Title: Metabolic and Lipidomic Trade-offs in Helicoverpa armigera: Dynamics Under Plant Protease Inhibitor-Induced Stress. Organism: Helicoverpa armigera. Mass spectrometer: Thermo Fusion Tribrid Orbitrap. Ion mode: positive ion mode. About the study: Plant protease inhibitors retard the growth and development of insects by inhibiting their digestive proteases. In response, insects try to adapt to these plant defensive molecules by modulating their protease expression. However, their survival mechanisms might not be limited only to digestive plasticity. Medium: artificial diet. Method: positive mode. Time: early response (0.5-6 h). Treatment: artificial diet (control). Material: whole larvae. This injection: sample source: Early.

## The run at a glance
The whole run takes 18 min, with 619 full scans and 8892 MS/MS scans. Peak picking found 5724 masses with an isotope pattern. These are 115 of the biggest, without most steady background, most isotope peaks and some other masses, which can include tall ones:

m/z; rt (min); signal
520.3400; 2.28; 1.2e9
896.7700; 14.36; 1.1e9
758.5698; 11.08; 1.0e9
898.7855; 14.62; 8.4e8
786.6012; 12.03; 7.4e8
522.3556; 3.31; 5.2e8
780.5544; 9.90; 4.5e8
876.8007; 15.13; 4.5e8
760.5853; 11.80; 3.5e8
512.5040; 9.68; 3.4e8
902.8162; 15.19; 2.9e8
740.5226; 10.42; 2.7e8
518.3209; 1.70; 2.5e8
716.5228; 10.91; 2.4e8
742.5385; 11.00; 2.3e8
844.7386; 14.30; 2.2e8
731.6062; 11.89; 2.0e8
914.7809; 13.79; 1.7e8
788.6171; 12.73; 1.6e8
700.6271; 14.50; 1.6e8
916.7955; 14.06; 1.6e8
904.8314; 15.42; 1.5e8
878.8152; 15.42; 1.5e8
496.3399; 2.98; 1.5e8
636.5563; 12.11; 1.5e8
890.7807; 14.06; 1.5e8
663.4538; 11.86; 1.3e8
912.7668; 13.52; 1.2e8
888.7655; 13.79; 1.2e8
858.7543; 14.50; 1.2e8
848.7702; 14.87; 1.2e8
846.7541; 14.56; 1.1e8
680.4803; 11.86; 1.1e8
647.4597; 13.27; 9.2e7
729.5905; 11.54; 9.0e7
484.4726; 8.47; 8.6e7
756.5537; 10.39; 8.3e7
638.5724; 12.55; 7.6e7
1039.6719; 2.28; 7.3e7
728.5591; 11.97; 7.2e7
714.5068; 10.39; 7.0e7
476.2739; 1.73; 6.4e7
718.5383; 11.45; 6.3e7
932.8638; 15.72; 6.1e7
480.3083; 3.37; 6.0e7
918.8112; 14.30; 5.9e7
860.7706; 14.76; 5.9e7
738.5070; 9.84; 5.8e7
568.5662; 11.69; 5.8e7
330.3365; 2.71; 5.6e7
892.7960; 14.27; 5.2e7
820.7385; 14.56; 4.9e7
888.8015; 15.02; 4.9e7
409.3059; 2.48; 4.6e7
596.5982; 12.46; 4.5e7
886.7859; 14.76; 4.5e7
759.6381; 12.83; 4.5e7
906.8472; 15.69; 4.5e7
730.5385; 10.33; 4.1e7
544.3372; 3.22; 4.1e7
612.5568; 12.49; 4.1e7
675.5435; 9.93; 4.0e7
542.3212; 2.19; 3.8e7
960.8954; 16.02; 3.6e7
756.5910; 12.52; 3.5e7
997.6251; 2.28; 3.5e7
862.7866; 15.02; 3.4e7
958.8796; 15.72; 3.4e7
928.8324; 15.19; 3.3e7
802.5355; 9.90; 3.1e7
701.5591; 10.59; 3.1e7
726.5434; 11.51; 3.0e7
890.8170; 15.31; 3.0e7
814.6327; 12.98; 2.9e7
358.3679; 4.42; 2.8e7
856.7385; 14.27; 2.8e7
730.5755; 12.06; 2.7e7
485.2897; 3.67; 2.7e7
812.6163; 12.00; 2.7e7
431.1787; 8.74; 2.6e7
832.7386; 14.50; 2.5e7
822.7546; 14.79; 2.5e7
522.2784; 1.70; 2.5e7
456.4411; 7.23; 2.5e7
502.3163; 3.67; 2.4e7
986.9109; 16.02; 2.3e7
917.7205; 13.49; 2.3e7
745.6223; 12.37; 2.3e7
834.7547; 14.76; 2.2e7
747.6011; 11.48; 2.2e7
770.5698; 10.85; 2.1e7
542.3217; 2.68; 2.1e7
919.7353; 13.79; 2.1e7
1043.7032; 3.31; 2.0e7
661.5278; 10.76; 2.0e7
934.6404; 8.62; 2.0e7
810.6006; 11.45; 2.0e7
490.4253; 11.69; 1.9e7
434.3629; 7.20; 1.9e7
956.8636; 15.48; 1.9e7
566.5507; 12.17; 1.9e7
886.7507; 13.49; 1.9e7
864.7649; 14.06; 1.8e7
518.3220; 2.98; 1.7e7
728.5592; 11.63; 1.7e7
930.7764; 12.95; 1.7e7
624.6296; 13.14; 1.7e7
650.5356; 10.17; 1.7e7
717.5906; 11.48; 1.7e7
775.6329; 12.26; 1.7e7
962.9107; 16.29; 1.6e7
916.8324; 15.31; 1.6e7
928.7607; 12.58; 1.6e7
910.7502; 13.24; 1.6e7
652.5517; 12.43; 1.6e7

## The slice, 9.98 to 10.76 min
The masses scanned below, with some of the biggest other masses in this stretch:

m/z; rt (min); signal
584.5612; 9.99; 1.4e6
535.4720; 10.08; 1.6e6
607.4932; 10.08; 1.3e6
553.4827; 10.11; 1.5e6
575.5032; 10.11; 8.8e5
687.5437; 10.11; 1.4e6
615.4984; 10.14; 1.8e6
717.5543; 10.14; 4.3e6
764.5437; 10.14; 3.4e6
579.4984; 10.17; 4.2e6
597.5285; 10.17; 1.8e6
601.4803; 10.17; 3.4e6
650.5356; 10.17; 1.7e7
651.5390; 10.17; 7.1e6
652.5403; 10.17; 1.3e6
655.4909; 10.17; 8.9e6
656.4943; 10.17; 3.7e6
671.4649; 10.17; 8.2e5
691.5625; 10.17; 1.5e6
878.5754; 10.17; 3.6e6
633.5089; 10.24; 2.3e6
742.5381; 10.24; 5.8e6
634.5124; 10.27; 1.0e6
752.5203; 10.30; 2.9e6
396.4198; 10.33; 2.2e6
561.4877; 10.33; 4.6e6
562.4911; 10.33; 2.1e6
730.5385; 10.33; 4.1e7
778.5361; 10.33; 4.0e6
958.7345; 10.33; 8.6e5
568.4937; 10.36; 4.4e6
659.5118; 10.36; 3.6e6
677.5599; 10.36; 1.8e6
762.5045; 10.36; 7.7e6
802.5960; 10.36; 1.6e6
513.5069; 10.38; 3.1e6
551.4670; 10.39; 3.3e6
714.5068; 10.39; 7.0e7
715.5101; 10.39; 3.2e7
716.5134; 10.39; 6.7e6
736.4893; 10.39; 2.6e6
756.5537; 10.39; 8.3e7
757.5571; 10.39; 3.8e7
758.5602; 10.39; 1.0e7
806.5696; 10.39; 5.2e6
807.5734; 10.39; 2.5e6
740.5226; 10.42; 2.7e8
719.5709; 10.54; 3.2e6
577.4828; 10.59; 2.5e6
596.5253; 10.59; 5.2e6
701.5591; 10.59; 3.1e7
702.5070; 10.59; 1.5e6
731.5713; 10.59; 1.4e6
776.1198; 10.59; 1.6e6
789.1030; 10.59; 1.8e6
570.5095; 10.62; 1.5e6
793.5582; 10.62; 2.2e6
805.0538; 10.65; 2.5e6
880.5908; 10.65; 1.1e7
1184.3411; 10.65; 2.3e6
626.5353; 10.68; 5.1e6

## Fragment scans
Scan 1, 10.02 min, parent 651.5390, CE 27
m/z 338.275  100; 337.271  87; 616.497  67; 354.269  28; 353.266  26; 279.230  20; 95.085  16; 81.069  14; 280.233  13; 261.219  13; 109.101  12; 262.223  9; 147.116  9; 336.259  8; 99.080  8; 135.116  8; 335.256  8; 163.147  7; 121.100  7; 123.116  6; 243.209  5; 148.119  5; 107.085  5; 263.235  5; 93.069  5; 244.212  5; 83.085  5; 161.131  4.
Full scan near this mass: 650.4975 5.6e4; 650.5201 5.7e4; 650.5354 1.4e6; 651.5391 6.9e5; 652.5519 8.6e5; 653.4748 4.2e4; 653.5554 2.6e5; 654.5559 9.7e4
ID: The ion is C39H72NO6+. What was isolated is the M+1 isotope of that ion.

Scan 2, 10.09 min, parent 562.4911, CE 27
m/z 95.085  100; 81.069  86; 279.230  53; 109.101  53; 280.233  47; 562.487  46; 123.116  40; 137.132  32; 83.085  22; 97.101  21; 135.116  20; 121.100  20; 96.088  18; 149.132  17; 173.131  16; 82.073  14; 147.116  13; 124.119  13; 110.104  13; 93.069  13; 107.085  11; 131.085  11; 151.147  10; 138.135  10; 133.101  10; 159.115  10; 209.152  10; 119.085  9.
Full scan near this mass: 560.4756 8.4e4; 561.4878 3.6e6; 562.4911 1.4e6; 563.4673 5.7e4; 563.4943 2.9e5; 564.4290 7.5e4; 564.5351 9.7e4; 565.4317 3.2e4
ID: The ion is C36H65O4+. Likely class: Fatty Acyls. What was isolated is the M+1 isotope of that ion.

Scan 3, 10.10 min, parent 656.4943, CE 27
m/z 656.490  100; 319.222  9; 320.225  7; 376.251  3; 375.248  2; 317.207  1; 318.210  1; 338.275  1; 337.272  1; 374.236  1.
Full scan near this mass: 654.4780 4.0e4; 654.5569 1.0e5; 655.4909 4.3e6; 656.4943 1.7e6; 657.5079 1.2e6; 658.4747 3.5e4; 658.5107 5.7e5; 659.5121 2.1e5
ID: Ion formula probably C39H68NaO6+.

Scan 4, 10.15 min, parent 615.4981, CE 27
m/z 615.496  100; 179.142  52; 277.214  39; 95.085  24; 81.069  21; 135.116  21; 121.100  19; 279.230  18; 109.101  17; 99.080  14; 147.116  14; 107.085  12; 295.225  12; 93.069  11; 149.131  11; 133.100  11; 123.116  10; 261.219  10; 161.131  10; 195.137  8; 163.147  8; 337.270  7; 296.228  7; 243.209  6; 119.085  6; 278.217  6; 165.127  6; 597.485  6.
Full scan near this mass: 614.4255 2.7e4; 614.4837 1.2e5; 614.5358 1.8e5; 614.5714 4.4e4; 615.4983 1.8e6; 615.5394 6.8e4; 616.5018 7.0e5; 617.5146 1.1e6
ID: Ion formula probably C39H67O5+.
Peak assignments: 81.069 C6H9+; 93.069 C7H9+; 95.085 C7H11+; 99.080 C6H11O+; 107.085 C8H11+; 109.101 C8H13+; 119.085 C9H11+; 121.100 C9H13+; 123.116 C9H15+; 133.100 C10H13+; 135.116 C10H15+; 147.116 C11H15+; 149.131 C11H17+; 161.131 C12H17+; 163.147 C12H19+; 165.127 C11H17O+; 179.142 C12H19O+; 195.137 C12H19O2+; 243.209 C18H27+; 261.219 C18H29O+; 277.214 C18H29O2+; 279.230 C18H31O2+; 295.225 C18H31O3+; 597.485 C39H65O4+ (H2O lost); 615.496 C39H67O5+ (precursor)

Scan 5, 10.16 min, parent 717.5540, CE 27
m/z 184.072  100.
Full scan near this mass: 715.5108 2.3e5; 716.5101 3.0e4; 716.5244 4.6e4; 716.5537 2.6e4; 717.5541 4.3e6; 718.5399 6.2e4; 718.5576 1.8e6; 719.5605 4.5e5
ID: Ion C39H78N2O7P+, likely [M+H]+ of C39H77N2O7P; structure open.
Peak assignments: 184.072 C5H15NO4P+

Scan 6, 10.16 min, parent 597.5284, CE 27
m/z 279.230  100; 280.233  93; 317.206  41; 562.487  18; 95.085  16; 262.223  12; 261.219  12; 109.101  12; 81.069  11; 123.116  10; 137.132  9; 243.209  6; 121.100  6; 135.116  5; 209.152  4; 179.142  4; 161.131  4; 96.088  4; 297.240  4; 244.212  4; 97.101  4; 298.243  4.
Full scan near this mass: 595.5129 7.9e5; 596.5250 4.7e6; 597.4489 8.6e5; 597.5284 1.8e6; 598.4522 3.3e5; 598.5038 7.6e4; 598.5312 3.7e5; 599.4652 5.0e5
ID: The ion is C36H70NO5+. What was isolated is the M+1 isotope of that ion.

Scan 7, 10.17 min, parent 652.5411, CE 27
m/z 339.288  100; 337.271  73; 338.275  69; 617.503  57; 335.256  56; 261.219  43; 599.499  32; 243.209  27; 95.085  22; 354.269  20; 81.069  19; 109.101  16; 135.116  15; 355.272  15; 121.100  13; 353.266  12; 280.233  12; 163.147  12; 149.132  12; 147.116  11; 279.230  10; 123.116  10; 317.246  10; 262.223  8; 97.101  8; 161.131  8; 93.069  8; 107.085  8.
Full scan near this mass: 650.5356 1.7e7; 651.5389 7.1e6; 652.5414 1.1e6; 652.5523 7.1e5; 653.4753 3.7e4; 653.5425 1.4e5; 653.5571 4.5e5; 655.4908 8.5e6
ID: Ion formula probably C39H72NO6+.

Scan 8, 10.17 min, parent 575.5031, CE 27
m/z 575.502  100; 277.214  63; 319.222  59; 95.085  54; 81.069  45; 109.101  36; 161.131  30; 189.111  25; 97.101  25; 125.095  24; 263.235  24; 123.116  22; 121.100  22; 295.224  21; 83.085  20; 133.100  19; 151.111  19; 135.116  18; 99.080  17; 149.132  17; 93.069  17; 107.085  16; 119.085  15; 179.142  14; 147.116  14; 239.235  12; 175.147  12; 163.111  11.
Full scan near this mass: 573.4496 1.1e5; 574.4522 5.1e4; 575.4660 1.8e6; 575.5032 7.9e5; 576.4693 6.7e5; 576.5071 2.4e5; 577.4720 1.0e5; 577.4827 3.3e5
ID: Ion formula probably C37H67O4+. The call may need more than this one scan. The spectrum may be mixed.
Peak assignments: 81.069 C6H9+; 83.085 C6H11+; 93.069 C7H9+; 95.085 C7H11+; 97.101 C7H13+; 99.080 C6H11O+; 107.085 C8H11+; 109.101 C8H13+; 119.085 C9H11+; 121.100 C9H13+; 123.116 C9H15+; 125.095 C8H13O+; 133.100 C10H13+; 135.116 C10H15+; 147.116 C11H15+; 149.132 C11H17+; 151.111 C10H15O+; 161.131 C12H17+; 163.111 C11H15O+; 175.147 C13H19+; 179.142 C12H19O+; 189.111 C9H17O4+; 239.235 C16H31O+; 263.235 C18H31O+; 277.214 C18H29O2+; 295.224 C18H31O3+; 575.502 C37H67O4+ (precursor)

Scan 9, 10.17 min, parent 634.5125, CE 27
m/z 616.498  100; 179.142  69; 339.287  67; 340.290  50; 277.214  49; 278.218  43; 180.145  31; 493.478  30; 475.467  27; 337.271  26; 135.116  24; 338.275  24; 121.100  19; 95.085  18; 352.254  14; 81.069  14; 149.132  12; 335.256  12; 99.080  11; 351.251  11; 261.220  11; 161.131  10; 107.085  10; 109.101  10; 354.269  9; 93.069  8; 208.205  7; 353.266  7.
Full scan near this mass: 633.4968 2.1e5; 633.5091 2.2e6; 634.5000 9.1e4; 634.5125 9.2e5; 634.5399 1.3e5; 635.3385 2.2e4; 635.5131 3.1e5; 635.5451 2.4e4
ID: Ion formula probably C39H69O6+. What was isolated is the M+1 isotope of that ion.

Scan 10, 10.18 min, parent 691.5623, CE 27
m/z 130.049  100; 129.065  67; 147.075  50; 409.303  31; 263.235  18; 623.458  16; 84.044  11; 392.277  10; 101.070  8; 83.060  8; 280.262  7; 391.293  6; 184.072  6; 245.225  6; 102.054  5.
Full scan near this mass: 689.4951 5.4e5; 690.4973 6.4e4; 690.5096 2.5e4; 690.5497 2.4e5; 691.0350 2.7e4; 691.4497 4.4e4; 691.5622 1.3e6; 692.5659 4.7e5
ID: Ion C41H75N2O6+, likely [M+H]+ of C41H74N2O6; structure open.
Peak assignments: 83.060 C4H7N2+; 84.044 C4H6NO+; 101.070 C4H9N2O+; 102.054 C4H8NO2+; 129.065 C5H9N2O2+; 130.049 C5H8NO3+; 147.075 C5H11N2O3+; 245.225 C18H29+; 263.235 C18H31O+; 280.262 C18H34NO+; 391.293 C23H39N2O3+; 392.277 C23H38NO4+; 409.303 C23H41N2O4+
Structure candidates for C41H74N2O6 [M+H]+, most likely first: CCCCCCCCC=CCCCCCCCC(=O)OC(CC=CCCCCCCCC(=O)NC(CCC(N)=O)C(=O)O)CCCCCC (in silico): 11%; CCCCCCCCC=CCCCCCCCC(=O)OC(C=CCCCCCCCC)CCCCCCC(=O)NC(CCC(N)=O)C(=O)O (in silico): 10%; something else: 79%

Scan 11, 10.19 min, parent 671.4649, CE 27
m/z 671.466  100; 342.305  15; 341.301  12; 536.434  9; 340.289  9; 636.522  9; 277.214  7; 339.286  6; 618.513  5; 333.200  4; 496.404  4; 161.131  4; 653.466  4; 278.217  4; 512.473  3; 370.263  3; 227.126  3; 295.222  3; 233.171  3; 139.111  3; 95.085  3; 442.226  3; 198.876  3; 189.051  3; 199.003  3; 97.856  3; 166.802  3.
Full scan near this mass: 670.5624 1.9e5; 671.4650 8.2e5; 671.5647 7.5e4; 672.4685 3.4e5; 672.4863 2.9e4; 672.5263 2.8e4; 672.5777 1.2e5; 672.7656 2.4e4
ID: Small ions: 161.131 C12H17+, 139.111 C9H15O+, 95.085 C7H11+. No confident formula. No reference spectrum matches.

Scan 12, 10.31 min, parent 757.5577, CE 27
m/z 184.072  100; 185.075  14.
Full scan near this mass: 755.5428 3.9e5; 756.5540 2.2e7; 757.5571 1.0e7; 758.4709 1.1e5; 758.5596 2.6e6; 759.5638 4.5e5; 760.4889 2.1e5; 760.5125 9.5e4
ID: Probably PC 34:3, C42H78NO8P, as [M+H]+. What was isolated is the M+1 isotope of that ion.

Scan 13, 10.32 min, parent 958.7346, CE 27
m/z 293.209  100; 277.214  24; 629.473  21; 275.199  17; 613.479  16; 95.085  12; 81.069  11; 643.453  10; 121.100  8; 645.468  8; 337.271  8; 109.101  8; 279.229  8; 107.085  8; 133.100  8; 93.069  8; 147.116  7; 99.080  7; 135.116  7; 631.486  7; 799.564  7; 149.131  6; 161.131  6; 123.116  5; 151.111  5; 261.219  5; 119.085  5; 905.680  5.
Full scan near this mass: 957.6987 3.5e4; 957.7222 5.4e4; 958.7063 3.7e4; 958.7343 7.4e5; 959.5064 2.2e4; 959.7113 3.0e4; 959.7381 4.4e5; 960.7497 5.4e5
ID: Small ions: 161.131 C12H17+, 151.111 C10H15O+, 149.131 C11H17+, 147.116 C11H15+, 135.116 C10H15+, 133.100 C10H13+, 123.116 C9H15+, 121.100 C9H13+, 109.101 C8H13+, 107.085 C8H11+, 99.080 C6H11O+, 95.085 C7H11+, 93.069 C7H9+, 81.069 C6H9+. No confident formula. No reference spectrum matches.

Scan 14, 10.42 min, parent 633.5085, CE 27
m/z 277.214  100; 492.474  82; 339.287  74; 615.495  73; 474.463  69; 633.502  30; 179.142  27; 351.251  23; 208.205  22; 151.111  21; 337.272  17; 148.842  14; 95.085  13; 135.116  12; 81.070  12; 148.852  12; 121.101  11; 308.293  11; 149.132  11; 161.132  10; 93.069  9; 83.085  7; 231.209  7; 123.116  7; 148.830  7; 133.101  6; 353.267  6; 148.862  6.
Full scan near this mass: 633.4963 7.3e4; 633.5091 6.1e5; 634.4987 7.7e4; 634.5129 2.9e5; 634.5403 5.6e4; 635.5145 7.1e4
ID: Ion formula probably C39H69O6+.
Peak assignments: 81.070 C6H9+; 83.085 C6H11+; 93.069 C7H9+; 95.085 C7H11+; 121.101 C9H13+; 123.116 C9H15+; 133.101 C10H13+; 135.116 C10H15+; 149.132 C11H17+; 151.111 C10H15O+; 161.132 C12H17+; 179.142 C12H19O+; 231.209 C17H27+; 277.214 C18H29O2+; 337.272 C21H37O3+; 339.287 C21H39O3+; 351.251 C21H35O4+; 353.267 C21H37O4+; 615.495 C39H67O5+ (H2O lost); 633.502 C39H69O6+ (precursor)

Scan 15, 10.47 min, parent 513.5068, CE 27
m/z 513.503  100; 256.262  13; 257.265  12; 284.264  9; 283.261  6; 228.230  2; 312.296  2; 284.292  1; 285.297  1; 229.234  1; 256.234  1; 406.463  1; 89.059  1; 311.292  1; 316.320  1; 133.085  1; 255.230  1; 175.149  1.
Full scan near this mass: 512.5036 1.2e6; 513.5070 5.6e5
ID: The ion is C32H66NO3+. What was isolated is the M+1 isotope of that ion.

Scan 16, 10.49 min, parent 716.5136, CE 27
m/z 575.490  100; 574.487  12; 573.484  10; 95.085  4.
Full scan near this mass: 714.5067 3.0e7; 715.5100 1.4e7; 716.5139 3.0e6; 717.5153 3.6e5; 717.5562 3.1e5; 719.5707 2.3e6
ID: Ion formula probably C39H73NO8P+. What was isolated is the M+2 isotope of that ion.

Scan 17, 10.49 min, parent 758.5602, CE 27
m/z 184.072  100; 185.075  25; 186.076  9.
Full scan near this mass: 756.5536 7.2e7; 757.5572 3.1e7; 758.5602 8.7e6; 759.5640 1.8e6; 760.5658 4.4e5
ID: Tentatively PE-NMe(16:0/20:3(8Z,11Z,14Z)), CCCCCC=CCC=CCC=CCCCCCCC(=O)OC(COC(=O)CCCCCCCCCCCCCCC)COP(=O)(O)OCCNC or a related isomer (C42H78NO8P, [M+H]+). Likely class: Glycerophospholipids. What was isolated is the M+2 isotope of that ion.

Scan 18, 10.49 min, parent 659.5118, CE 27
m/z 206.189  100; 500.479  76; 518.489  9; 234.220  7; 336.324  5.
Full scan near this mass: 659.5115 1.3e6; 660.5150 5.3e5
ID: Probably PE-Cer 34:2;O2, C36H71N2O6P, as [M+H]+.
Peak assignments: 206.189 C14H24N+; 234.220 C16H28N+; 336.324 C22H42NO+; 500.479 C34H62NO+; 518.489 C34H64NO2+ (C2H8NO4P lost)

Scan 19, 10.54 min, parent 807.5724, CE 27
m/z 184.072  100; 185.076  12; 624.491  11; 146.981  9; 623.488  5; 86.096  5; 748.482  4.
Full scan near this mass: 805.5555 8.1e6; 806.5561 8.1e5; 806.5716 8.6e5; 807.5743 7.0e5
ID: Probably PC 38:6, C46H80NO8P, as [M+H]+. What was isolated is the M+1 isotope of that ion.

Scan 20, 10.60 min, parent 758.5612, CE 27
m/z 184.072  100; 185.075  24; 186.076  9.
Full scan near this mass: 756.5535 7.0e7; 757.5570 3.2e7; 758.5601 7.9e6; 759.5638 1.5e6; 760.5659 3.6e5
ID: Probably PC 34:3, C42H78NO8P, as [M+H]+. What was isolated is the M+2 isotope of that ion.

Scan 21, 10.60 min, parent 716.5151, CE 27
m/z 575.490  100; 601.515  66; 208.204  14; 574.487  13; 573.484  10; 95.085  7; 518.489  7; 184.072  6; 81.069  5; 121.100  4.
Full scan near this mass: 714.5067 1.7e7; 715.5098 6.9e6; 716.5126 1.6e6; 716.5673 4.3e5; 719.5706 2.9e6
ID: Ion formula probably C35H74NO13+. The call may need more than this one scan.

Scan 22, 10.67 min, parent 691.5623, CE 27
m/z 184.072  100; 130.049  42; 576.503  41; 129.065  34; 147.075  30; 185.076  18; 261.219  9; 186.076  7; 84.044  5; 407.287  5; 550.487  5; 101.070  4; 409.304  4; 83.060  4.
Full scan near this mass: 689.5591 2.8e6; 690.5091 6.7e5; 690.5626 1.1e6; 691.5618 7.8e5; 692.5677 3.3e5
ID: Small ions: 147.075 C5H11N2O3+, 130.049 C5H8NO3+, 129.065 C5H9N2O2+, 84.044 C4H6NO+. No confident formula. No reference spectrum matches.

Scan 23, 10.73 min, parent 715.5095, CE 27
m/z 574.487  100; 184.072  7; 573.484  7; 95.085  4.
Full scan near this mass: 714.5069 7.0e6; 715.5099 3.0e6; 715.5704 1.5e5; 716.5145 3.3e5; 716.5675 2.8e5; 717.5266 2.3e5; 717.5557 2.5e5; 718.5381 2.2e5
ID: The ion is C39H73NO8P+. What was isolated is the M+1 isotope of that ion.

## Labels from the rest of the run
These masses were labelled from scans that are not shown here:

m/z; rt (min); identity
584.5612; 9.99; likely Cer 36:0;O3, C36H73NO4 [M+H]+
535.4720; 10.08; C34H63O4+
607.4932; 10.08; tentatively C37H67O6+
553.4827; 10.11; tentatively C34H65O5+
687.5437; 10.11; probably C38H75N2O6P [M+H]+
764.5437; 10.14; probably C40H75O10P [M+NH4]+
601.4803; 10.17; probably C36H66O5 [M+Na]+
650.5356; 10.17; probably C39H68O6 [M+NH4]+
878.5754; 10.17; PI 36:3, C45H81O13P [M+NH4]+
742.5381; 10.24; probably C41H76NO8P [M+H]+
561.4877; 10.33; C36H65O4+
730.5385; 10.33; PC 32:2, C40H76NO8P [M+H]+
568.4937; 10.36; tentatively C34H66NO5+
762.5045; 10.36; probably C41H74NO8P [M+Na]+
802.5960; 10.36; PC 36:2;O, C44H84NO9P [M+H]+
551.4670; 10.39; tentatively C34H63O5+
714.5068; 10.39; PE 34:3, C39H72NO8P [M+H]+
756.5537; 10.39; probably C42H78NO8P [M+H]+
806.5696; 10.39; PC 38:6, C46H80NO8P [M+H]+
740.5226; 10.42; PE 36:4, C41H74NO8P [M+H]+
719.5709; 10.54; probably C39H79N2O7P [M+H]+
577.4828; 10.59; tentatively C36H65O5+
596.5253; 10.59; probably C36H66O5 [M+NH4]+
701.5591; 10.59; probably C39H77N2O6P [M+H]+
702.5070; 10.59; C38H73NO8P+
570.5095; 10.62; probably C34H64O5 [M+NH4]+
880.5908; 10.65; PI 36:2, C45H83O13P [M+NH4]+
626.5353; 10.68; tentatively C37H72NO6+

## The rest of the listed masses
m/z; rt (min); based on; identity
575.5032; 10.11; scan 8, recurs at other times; tentatively C37H67O4+ (the spectrum may be mixed) (perhaps background, or a peak's tail)
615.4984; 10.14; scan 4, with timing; probably [M+H-H2O]+ of the molecule that gives 650.5356 (C39H68O6)
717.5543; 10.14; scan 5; probably C39H77N2O7P [M+H]+
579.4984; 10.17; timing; probably [M+H]+ of the molecule that gives 601.4803 (C36H66O5)
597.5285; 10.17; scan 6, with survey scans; probably an isotope peak of 596.5251
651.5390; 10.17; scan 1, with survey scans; probably an isotope peak of 650.5356
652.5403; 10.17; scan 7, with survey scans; probably an isotope peak of 650.5356
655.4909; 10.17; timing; probably [M+Na]+ of the molecule that gives 650.5356 (C39H68O6)
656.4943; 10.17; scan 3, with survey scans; probably an isotope peak of 655.4909
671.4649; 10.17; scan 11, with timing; probably [M+K]+ of the molecule that gives 650.5356 (C39H68O6)
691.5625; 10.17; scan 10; probably C41H74N2O6 [M+H]+
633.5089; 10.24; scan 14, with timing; probably [M+H]+ of the molecule that gives 650.5356 (C39H68O6)
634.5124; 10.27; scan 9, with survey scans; probably an isotope peak of 633.5089
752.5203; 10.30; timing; probably [M+Na]+ of the molecule that gives 730.5385 (PC 32:2)
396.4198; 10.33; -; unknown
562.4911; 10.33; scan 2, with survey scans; probably an isotope peak of 561.4877
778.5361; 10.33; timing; probably [M+Na]+ of the molecule that gives 756.5537 (C42H78NO8P)
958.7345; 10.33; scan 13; unknown
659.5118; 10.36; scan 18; likely PE-Cer 34:2;O2, C36H71N2O6P [M+H]+
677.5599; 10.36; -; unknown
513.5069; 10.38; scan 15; perhaps an isotope peak of C32H66NO3+
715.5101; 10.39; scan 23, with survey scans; probably an isotope peak of 714.5068
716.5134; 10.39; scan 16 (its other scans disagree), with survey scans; probably an isotope peak of 714.5068
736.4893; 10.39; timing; probably [M+Na]+ of the molecule that gives 714.5068 (PE 34:3)
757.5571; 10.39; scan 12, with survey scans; probably an isotope peak of 756.5537
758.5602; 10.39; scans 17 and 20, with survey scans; probably an isotope peak of 756.5537
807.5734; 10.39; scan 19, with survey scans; probably an isotope peak of 806.5696
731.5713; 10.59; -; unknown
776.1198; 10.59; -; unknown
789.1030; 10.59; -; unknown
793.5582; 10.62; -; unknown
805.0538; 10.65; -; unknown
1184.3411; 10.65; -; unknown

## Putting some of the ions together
- At 10.17 min, 5 masses probably come from one molecule, C39H68O6: 650.5356 [M+NH4]+, 633.5089 [M+H]+, 655.4909 [M+Na]+, 671.4649 [M+K]+ and 615.4984 [M+H-H2O]+.
- At 10.17 min, 2 masses probably come from one molecule, C36H66O5: 601.4803 [M+Na]+ and 579.4984 [M+H]+.
- At 10.33 min, 2 masses probably come from one molecule, PC 32:2 (C40H76NO8P): 730.5385 [M+H]+ and 752.5203 [M+Na]+.
- At 10.39 min, 2 masses probably come from one molecule, PE 34:3 (C39H72NO8P): 714.5068 [M+H]+ and 736.4893 [M+Na]+.
- At 10.39 min, 2 masses probably come from one molecule, C42H78NO8P: 756.5537 [M+H]+ and 778.5361 [M+Na]+.